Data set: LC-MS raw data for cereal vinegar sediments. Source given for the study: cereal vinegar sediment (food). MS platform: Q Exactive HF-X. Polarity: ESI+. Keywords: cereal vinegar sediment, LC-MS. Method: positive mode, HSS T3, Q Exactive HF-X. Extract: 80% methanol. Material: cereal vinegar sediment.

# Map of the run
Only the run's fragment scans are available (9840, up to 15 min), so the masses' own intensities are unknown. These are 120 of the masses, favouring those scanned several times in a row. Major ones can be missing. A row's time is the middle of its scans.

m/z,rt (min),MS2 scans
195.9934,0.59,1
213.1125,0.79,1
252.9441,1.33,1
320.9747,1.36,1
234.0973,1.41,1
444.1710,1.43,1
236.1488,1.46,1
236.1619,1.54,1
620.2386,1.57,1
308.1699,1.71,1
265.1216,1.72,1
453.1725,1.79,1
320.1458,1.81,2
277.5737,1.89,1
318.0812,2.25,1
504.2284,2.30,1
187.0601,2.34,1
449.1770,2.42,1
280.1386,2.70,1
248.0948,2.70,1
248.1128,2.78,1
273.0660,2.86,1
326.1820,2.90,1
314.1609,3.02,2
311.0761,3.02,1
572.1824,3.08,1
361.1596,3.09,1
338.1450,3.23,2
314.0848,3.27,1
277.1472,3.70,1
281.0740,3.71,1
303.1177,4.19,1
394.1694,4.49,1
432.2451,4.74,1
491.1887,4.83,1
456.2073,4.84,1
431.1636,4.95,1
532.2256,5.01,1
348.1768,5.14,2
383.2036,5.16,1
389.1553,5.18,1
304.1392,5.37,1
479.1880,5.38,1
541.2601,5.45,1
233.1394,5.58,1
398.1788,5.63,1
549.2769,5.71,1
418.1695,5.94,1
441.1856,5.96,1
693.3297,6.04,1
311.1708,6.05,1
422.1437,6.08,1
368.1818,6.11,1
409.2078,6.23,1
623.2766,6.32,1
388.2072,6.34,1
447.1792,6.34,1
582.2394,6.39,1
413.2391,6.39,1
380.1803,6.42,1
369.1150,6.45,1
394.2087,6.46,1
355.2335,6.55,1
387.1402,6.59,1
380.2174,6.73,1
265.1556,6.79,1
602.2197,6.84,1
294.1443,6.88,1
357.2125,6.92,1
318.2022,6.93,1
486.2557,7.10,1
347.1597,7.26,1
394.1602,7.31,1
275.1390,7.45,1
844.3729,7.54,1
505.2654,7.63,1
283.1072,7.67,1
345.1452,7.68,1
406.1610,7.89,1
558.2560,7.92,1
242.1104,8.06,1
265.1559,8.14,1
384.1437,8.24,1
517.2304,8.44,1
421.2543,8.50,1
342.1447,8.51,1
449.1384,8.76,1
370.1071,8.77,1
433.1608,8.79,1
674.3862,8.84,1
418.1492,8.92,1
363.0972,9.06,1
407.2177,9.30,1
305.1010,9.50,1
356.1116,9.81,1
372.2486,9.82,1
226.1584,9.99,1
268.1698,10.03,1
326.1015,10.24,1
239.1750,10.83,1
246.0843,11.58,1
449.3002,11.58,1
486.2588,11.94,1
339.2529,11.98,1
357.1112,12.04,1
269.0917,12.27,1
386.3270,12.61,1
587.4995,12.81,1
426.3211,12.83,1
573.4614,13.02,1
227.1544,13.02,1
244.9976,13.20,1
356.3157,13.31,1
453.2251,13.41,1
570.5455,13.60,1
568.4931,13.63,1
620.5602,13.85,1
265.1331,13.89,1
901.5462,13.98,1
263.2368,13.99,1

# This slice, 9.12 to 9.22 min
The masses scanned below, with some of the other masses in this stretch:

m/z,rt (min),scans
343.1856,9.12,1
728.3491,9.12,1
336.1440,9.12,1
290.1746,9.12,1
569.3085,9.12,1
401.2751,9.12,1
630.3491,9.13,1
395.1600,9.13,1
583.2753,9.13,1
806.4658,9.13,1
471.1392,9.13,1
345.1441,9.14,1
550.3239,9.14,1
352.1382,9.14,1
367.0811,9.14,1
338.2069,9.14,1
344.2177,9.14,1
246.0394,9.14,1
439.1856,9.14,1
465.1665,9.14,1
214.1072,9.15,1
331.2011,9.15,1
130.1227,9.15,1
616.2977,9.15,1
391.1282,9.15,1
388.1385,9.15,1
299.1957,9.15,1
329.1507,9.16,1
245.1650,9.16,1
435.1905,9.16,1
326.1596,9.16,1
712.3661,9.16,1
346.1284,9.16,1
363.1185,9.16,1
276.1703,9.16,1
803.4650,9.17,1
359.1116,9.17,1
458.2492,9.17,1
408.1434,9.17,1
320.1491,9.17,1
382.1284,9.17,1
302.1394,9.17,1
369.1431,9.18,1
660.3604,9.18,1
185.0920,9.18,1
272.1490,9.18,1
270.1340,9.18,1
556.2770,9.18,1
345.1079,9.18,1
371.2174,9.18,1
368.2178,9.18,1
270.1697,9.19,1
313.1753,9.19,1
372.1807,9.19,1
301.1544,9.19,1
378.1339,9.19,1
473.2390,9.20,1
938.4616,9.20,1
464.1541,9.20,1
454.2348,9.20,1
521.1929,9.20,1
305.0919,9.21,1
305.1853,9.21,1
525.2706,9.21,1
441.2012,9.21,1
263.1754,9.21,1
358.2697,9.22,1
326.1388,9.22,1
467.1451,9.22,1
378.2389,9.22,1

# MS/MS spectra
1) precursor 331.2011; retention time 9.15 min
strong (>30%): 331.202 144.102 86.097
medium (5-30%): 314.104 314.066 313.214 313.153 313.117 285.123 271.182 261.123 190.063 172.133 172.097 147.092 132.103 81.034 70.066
Ion formula probably C19H27N2O3+. Another ion of the same compound would help confirm this.
Annotated peaks:
  70.066 C4H8N+
  81.034 C5H5O+
  86.097 C5H12N+
  132.103 C6H14NO2+
  144.102 C7H14NO2+
  147.092 C9H11N2+
  172.097 C8H14NO3+
  172.133 C9H18NO2+
  271.182 C17H23N2O+ (loss of C2H4O2)
  331.202 C19H27N2O3+ precursor

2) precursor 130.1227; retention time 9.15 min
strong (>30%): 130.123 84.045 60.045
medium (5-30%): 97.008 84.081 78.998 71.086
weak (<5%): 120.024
C7H16NO+; most likely C7H15NO as [M+H]+. No structure assigned.

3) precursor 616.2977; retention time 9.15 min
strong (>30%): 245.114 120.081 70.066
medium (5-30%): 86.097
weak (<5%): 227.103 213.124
Composition C30H42N5O9+; not identified further. Class: Polypeptides.
Annotated peaks:
  70.066 C4H8N+
  86.097 C5H12N+
  120.081 C8H10N+
  245.114 C10H17N2O5+

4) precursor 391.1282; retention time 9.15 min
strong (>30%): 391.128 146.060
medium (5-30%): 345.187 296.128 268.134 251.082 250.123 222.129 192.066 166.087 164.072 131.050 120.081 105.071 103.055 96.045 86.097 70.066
Low-mass fragments fit 120.081 C8H10N+, 105.071 C8H9+, 103.055 C8H7+, 96.045 C5H6NO+, 86.097 C5H12N+, 70.066 C4H8N+. Commonly read as 120.081 (phenylalanine immonium), 86.097 (leucine or isoleucine immonium), 70.066 (proline immonium), though other structures fit. Candidate ion formulas, none certain: C22H19N2O5+ 0.19. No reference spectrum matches.

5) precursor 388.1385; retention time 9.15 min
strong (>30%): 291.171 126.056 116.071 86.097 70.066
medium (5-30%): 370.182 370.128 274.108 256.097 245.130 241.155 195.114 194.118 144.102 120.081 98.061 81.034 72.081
Ion formula probably C20H22NO7+.
Annotated peaks:
  70.066 C4H8N+
  72.081 C4H10N+
  81.034 C5H5O+
  86.097 C5H12N+
  98.061 C5H8NO+
  116.071 C5H10NO2+
  120.081 C8H10N+
  126.056 C6H8NO2+
  144.102 C7H14NO2+
  194.118 C11H16NO2+
  274.108 C15H16NO4+

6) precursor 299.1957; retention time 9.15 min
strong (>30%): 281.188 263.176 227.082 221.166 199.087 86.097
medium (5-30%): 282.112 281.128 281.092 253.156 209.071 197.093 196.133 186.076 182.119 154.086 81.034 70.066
Mass differences fit H2O to 281.188, 2 H2O to 263.176, C2H6O to 253.156. Low-mass fragments fit 86.097 C5H12N+, 81.034 C5H5O+, 70.066 C4H8N+. Commonly read as 86.097 (leucine or isoleucine immonium), though other structures fit. No confident formula. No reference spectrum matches.

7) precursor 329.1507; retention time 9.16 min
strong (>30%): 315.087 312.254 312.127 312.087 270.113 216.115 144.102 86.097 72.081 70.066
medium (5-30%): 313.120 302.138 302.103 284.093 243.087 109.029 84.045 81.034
Mass differences fit NH3 to 312.127. Low-mass fragments fit 144.102 C7H14NO2+, 109.029 C6H5O2+, 86.097 C5H12N+, 84.045 C4H6NO+, 81.034 C5H5O+, 72.081 C4H10N+, 70.066 C4H8N+. Commonly read as 86.097 (leucine or isoleucine immonium), 84.045 (glutamate or glutamine fragment), 70.066 (proline immonium), though other structures fit. No confident formula. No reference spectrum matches.

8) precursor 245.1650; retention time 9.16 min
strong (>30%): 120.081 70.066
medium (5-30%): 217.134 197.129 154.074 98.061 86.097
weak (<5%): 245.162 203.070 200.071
C15H21N2O+; most likely C15H20N2O as [M+H]+. No structure assigned.
Annotated peaks:
  70.066 C4H8N+
  86.097 C5H12N+
  98.061 C5H8NO+
  120.081 C8H10N+
  217.134 C13H17N2O+ (loss of C2H4)

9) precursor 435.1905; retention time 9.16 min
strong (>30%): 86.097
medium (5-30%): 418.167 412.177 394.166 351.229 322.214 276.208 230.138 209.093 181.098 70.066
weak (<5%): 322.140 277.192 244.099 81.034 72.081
Ion formula probably C17H31N4O7S+. The call may need more than this one scan.
Annotated peaks:
  70.066 C4H8N+
  81.034 C5H5O+
  86.097 C5H12N+
  181.098 C9H13N2O2+
  209.093 C10H13N2O3+
  276.208 C16H26N3O+
  394.166 C15H28N3O7S+ (loss of C2H3N)
  418.167 C17H28N3O7S+ (loss of NH3)

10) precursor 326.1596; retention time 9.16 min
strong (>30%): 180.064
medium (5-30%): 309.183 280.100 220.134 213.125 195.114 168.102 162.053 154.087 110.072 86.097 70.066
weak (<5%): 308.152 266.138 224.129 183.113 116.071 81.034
Composition C16H24NO6+; not identified further.
Annotated peaks:
  70.066 C4H8N+
  81.034 C5H5O+
  86.097 C5H12N+
  116.071 C5H10NO2+
  154.087 C8H12NO2+
  168.102 C9H14NO2+
  220.134 C13H18NO2+
  308.152 C16H22NO5+ (loss of H2O)

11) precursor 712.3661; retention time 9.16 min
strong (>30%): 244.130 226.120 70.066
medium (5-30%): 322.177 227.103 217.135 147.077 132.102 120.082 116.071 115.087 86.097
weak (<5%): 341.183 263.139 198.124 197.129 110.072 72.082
Low-mass fragments fit 147.077 C5H11N2O3+, 132.102 C6H14NO2+, 120.082 C8H10N+, 116.071 C5H10NO2+, 115.087 C5H11N2O+, 86.097 C5H12N+, 70.066 C4H8N+. Commonly read as 120.082 (phenylalanine immonium), 70.066 (proline immonium), though other structures fit. No confident formula. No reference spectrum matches.

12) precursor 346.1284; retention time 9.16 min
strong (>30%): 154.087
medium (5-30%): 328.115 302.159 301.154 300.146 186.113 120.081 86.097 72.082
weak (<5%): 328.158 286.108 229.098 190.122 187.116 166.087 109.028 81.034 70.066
C18H20NO6+; most likely C18H19NO6 as [M+H]+. No structure assigned.
Annotated peaks:
  72.082 C4H10N+
  81.034 C5H5O+
  86.097 C5H12N+
  120.081 C8H10N+
  154.087 C8H12NO2+

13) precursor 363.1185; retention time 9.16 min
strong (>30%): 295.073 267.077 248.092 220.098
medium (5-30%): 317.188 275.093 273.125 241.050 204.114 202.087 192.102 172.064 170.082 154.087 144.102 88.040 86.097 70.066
Ion formula probably C17H19N2O7+.
Annotated peaks:
  70.066 C4H8N+
  86.097 C5H12N+
  88.040 C3H6NO2+
  144.102 C7H14NO2+
  154.087 C8H12NO2+
  170.082 C8H12NO3+
  172.064 C10H8N2O+•
  192.102 C11H14NO2+
  202.087 C12H12NO2+
  220.098 C12H14NO3+
  241.050 C14H9O4+
  248.092 C13H14NO4+
  267.077 C15H11N2O3+
  273.125 C15H17N2O3+ (loss of C2H2O4)
  275.093 C15H15O5+ (loss of C2H4N2O2)
  295.073 C16H11N2O4+

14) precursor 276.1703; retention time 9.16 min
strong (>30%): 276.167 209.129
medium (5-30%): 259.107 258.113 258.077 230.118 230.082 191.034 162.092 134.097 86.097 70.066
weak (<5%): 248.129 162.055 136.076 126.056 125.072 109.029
Candidate ion formulas, none certain: C15H22N3O2+ 0.87. If right, neutral C15H21N3O2, [M+H]+. If C15H22N3O2+: assigned ions: 230.118 C14H16NO2+, 209.129 C11H17N2O2+, 162.092 C10H12NO+, 162.055 C9H8NO2+, 136.076 C8H10NO+, 134.097 C9H12N+, 126.056 C6H8NO2+, 125.072 C6H9N2O+, 109.029 C6H5O2+, 86.097 C5H12N+, 70.066 C4H8N+. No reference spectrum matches.

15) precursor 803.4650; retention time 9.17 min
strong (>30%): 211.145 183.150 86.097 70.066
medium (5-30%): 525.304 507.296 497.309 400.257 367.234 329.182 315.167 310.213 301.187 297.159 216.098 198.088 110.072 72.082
Ion formula probably C39H63N8O10+.
Annotated peaks:
  70.066 C4H8N+
  72.082 C4H10N+
  86.097 C5H12N+
  110.072 C5H8N3+
  183.150 C10H19N2O+
  198.088 C8H12N3O3+
  211.145 C11H19N2O2+
  216.098 C8H14N3O4+
  297.159 C14H17N8+
  310.213 C16H28N3O3+
  367.234 C17H35O8+
  525.304 C24H41N6O7+

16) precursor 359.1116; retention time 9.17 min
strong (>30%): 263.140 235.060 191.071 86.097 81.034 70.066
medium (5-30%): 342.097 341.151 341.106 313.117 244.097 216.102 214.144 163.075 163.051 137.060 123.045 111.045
Low-mass fragments fit 137.060 C8H9O2+, 123.045 C7H7O2+, 111.045 C6H7O2+, 86.097 C5H12N+, 81.034 C5H5O+, 70.066 C4H8N+. Commonly read as 86.097 (leucine or isoleucine immonium), 70.066 (proline immonium), though other structures fit. No confident formula. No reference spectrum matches.

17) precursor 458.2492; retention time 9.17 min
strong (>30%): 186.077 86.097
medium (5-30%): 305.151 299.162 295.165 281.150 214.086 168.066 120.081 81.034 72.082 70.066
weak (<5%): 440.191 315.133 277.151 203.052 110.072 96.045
Low-mass fragments fit 120.081 C8H10N+, 86.097 C5H12N+, 81.034 C5H5O+, 72.082 C4H10N+. Commonly read as 86.097 (leucine or isoleucine immonium), though other structures fit. No confident formula. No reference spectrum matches.

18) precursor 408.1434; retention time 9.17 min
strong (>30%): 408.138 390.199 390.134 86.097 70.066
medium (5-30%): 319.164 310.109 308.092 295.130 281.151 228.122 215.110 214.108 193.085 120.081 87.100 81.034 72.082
Mass differences fit H2O to 390.134. Low-mass fragments fit 120.081 C8H10N+, 86.097 C5H12N+, 81.034 C5H5O+, 72.082 C4H10N+, 70.066 C4H8N+. Commonly read as 120.081 (phenylalanine immonium), 86.097 (leucine or isoleucine immonium), 70.066 (proline immonium), though other structures fit. No confident formula. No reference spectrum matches.

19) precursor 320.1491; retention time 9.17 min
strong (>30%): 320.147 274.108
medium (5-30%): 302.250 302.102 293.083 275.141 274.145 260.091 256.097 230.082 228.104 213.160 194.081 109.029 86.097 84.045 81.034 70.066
Composition C17H22NO5+; not identified further.
Annotated peaks:
  70.066 C4H8N+
  81.034 C5H5O+
  84.045 C4H6NO+
  86.097 C5H12N+
  109.029 C6H5O2+
  228.104 C14H14NO2+ (loss of C3H8O3)
  230.082 C13H12NO3+ (loss of C4H10O2)
  256.097 C15H14NO3+
  274.108 C15H16NO4+ (loss of C2H6O)
  274.145 C16H20NO3+ (loss of CH2O2)

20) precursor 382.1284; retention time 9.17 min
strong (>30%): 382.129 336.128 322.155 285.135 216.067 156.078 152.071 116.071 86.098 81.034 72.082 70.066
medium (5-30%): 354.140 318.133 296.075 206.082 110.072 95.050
Ion formula probably C21H20NO6+.
Annotated peaks:
  70.066 C4H8N+
  72.082 C4H10N+
  81.034 C5H5O+
  86.098 C5H12N+
  95.050 C6H7O+
  116.071 C5H10NO2+
  152.071 C8H10NO2+
  206.082 C11H12NO3+
  216.067 C12H10NO3+
  382.129 C21H20NO6+ precursor

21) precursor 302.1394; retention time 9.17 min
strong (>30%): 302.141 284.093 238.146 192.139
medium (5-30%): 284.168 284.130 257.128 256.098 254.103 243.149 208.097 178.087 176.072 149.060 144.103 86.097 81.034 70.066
Ion formula probably C17H20NO4+. Another ion of the same compound would help confirm this.

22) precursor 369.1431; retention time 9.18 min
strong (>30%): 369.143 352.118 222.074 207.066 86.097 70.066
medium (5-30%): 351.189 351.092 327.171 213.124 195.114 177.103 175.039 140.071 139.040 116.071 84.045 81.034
Mass differences fit NH3 to 352.118. Low-mass fragments fit 140.071 C7H10NO2+, 139.040 C7H7O3+, 116.071 C5H10NO2+, 86.097 C5H12N+, 84.045 C4H6NO+, 70.066 C4H8N+. Commonly read as 86.097 (leucine or isoleucine immonium), 84.045 (glutamate or glutamine fragment), 70.066 (proline immonium), though other structures fit. Candidate ion formulas, none certain: C18H22N2NaO5+ 0.08. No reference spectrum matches.

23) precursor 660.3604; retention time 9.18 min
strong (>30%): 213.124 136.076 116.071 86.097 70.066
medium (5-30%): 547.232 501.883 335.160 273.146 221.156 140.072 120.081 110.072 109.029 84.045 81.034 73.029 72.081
Low-mass fragments fit 136.076 C8H10NO+, 120.081 C8H10N+, 116.071 C5H10NO2+, 110.072 C5H8N3+, 109.029 C6H5O2+, 86.097 C5H12N+, 84.045 C4H6NO+, 72.081 C4H10N+, 70.066 C4H8N+. Commonly read as 136.076 (tyrosine immonium), 110.072 (histidine immonium), 86.097 (leucine or isoleucine immonium), though other structures fit. No confident formula. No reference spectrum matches.

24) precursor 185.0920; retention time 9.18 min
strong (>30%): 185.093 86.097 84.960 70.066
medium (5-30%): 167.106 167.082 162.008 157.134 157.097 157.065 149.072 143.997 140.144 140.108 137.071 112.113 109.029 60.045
Composition C8H13N2O3+; not identified further.
Annotated peaks:
  60.045 C2H6NO+
  70.066 C4H8N+
  86.097 C5H12N+ (loss of C3HNO3)
  109.029 C6H5O2+ (loss of C2H8N2O)
  137.071 C7H9N2O+ (loss of CH4O2)
  149.072 C8H9N2O+ (loss of 2 H2O)
  157.097 C7H13N2O2+ (loss of CO)
  167.082 C8H11N2O2+ (loss of H2O)
  185.093 C8H13N2O3+ precursor

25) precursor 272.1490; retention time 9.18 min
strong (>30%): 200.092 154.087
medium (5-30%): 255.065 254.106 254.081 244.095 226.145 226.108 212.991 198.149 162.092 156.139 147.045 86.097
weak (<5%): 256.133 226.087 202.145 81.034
C13H22NO5+; most likely C13H21NO5 as [M+H]+. No structure assigned.
Annotated peaks:
  86.097 C5H12N+
  147.045 C9H7O2+
  154.087 C8H12NO2+
  156.139 C9H18NO+
  162.092 C10H12NO+
  200.092 C9H14NO4+ (loss of C4H8O)
  226.108 C11H16NO4+ (loss of C2H6O)
  226.145 C12H20NO3+ (loss of CH2O2)

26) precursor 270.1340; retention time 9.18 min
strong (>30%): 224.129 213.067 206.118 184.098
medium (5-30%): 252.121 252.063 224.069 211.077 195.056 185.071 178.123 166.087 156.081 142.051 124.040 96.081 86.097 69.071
C13H20NO5+; most likely C13H19NO5 as [M+H]+. No structure assigned. Class: Carboxylic acids and derivatives.
Annotated peaks:
  69.071 C5H9+
  86.097 C5H12N+
  96.081 C6H10N+
  124.040 C6H6NO2+
  142.051 C6H8NO3+
  156.081 C11H10N+
  166.087 C9H12NO2+
  178.123 C11H16NO+ (loss of C2H4O4)
  184.098 C9H14NO3+ (loss of C4H6O2)
  206.118 C12H16NO2+ (loss of CH2O2 + H2O)
  224.129 C12H18NO3+ (loss of CH2O2)

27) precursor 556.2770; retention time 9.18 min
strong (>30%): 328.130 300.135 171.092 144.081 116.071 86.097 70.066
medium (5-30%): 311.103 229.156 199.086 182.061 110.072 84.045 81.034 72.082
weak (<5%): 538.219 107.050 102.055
C28H38N5O7+; most likely C28H37N5O7 as [M+H]+. No structure assigned.
Annotated peaks:
  70.066 C4H8N+
  72.082 C4H10N+
  81.034 C5H5O+
  84.045 C4H6NO+
  86.097 C5H12N+
  102.055 C4H8NO2+
  110.072 C5H8N3+
  116.071 C5H10NO2+
  144.081 C10H10N+
  171.092 C11H11N2+
  182.061 C12H8NO+
  229.156 C11H21N2O3+
  300.135 C16H18N3O3+
  311.103 C17H15N2O4+
  328.130 C17H18N3O4+

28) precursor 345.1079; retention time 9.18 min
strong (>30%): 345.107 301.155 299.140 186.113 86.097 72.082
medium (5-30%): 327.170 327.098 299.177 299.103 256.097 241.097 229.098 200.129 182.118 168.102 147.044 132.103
Mass differences fit H2O to 327.098, CH2O2 to 299.103. Low-mass fragments fit 132.103 C6H14NO2+, 86.097 C5H12N+. Commonly read as 86.097 (leucine or isoleucine immonium), though other structures fit. No confident formula. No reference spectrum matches.

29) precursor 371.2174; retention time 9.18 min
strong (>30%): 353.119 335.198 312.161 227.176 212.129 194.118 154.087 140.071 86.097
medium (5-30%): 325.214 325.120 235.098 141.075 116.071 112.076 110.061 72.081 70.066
C18H31N2O6+; most likely C18H30N2O6 as [M+H]+. No structure assigned.
Annotated peaks:
  70.066 C4H8N+
  72.081 C4H10N+
  86.097 C5H12N+
  110.061 C6H8NO+
  112.076 C6H10NO+
  116.071 C5H10NO2+
  140.071 C7H10NO2+
  154.087 C8H12NO2+
  194.118 C11H16NO2+
  212.129 C11H18NO3+
  227.176 C12H23N2O2+
  325.214 C17H29N2O4+ (loss of CH2O2)
  335.198 C18H27N2O4+ (loss of 2 H2O)

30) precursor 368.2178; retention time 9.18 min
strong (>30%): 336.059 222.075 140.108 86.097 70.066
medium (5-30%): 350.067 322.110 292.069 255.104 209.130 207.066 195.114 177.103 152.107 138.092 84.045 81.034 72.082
Composition C18H30N3O5+; not identified further.
Annotated peaks:
  70.066 C4H8N+
  72.082 C4H10N+
  81.034 C5H5O+
  84.045 C4H6NO+
  86.097 C5H12N+
  138.092 C8H12NO+
  140.108 C8H14NO+
  152.107 C9H14NO+
  177.103 C10H13N2O+
  195.114 C10H15N2O2+
  207.066 C11H11O4+
  209.130 C11H17N2O2+

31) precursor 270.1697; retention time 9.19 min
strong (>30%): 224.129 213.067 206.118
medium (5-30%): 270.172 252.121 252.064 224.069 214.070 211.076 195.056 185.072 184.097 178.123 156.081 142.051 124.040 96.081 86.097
Mass differences fit C2H6O to 224.129. Low-mass fragments fit 142.051 C6H8NO3+, 124.040 C6H6NO2+, 96.081 C6H10N+, 86.097 C5H12N+. No confident formula. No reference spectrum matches.

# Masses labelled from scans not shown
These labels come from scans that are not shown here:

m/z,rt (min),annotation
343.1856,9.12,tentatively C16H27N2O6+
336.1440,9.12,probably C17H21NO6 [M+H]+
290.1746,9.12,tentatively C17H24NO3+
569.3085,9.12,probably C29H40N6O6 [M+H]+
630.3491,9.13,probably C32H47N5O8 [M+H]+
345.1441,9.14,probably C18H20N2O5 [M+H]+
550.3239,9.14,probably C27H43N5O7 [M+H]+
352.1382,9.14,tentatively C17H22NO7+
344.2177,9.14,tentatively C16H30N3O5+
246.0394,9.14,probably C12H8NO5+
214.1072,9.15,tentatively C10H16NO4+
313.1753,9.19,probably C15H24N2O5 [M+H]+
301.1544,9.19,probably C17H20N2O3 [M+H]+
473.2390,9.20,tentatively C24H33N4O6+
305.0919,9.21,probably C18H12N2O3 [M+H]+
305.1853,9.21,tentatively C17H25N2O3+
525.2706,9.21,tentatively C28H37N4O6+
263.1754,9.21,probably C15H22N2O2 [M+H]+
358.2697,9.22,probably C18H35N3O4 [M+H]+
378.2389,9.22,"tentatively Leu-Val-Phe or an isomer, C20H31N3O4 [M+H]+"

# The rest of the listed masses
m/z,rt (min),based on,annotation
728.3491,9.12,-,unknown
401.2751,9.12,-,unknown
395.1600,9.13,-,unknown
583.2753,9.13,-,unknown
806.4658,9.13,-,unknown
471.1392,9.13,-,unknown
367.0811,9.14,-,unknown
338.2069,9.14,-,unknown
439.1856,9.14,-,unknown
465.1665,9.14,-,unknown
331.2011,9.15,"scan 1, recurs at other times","tentatively C19H27N2O3+ (perhaps background, or a peak's tail)"
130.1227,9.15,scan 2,probably C7H15NO [M+H]+
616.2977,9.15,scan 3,C30H42N5O9+
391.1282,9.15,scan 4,unknown
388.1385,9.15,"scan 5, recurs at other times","tentatively C20H22NO7+ (perhaps background, or a peak's tail)"
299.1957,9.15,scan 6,unknown
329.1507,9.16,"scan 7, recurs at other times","unknown (perhaps background, or a peak's tail)"
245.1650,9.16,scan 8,probably C15H20N2O [M+H]+
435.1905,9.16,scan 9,tentatively C17H31N4O7S+
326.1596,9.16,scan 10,C16H24NO6+
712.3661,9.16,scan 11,unknown
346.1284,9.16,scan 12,probably C18H19NO6 [M+H]+
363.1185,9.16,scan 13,tentatively C17H19N2O7+
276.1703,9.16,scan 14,unknown
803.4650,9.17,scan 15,tentatively C39H63N8O10+
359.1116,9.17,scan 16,unknown
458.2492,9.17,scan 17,unknown
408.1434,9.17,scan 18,unknown
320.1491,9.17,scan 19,C17H22NO5+
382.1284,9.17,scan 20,tentatively C21H20NO6+
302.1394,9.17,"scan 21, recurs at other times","tentatively C17H20NO4+ (perhaps background, or a peak's tail)"
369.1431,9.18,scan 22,unknown
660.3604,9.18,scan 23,unknown
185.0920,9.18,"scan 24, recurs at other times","C8H13N2O3+ (perhaps background, or a peak's tail)"
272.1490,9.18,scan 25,probably C13H21NO5 [M+H]+
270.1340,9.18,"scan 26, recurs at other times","probably C13H19NO5 [M+H]+ (perhaps background, or a peak's tail)"
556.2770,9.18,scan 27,probably C28H37N5O7 [M+H]+
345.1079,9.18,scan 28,unknown
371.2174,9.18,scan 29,probably C18H30N2O6 [M+H]+
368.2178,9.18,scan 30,C18H30N3O5+
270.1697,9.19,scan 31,unknown
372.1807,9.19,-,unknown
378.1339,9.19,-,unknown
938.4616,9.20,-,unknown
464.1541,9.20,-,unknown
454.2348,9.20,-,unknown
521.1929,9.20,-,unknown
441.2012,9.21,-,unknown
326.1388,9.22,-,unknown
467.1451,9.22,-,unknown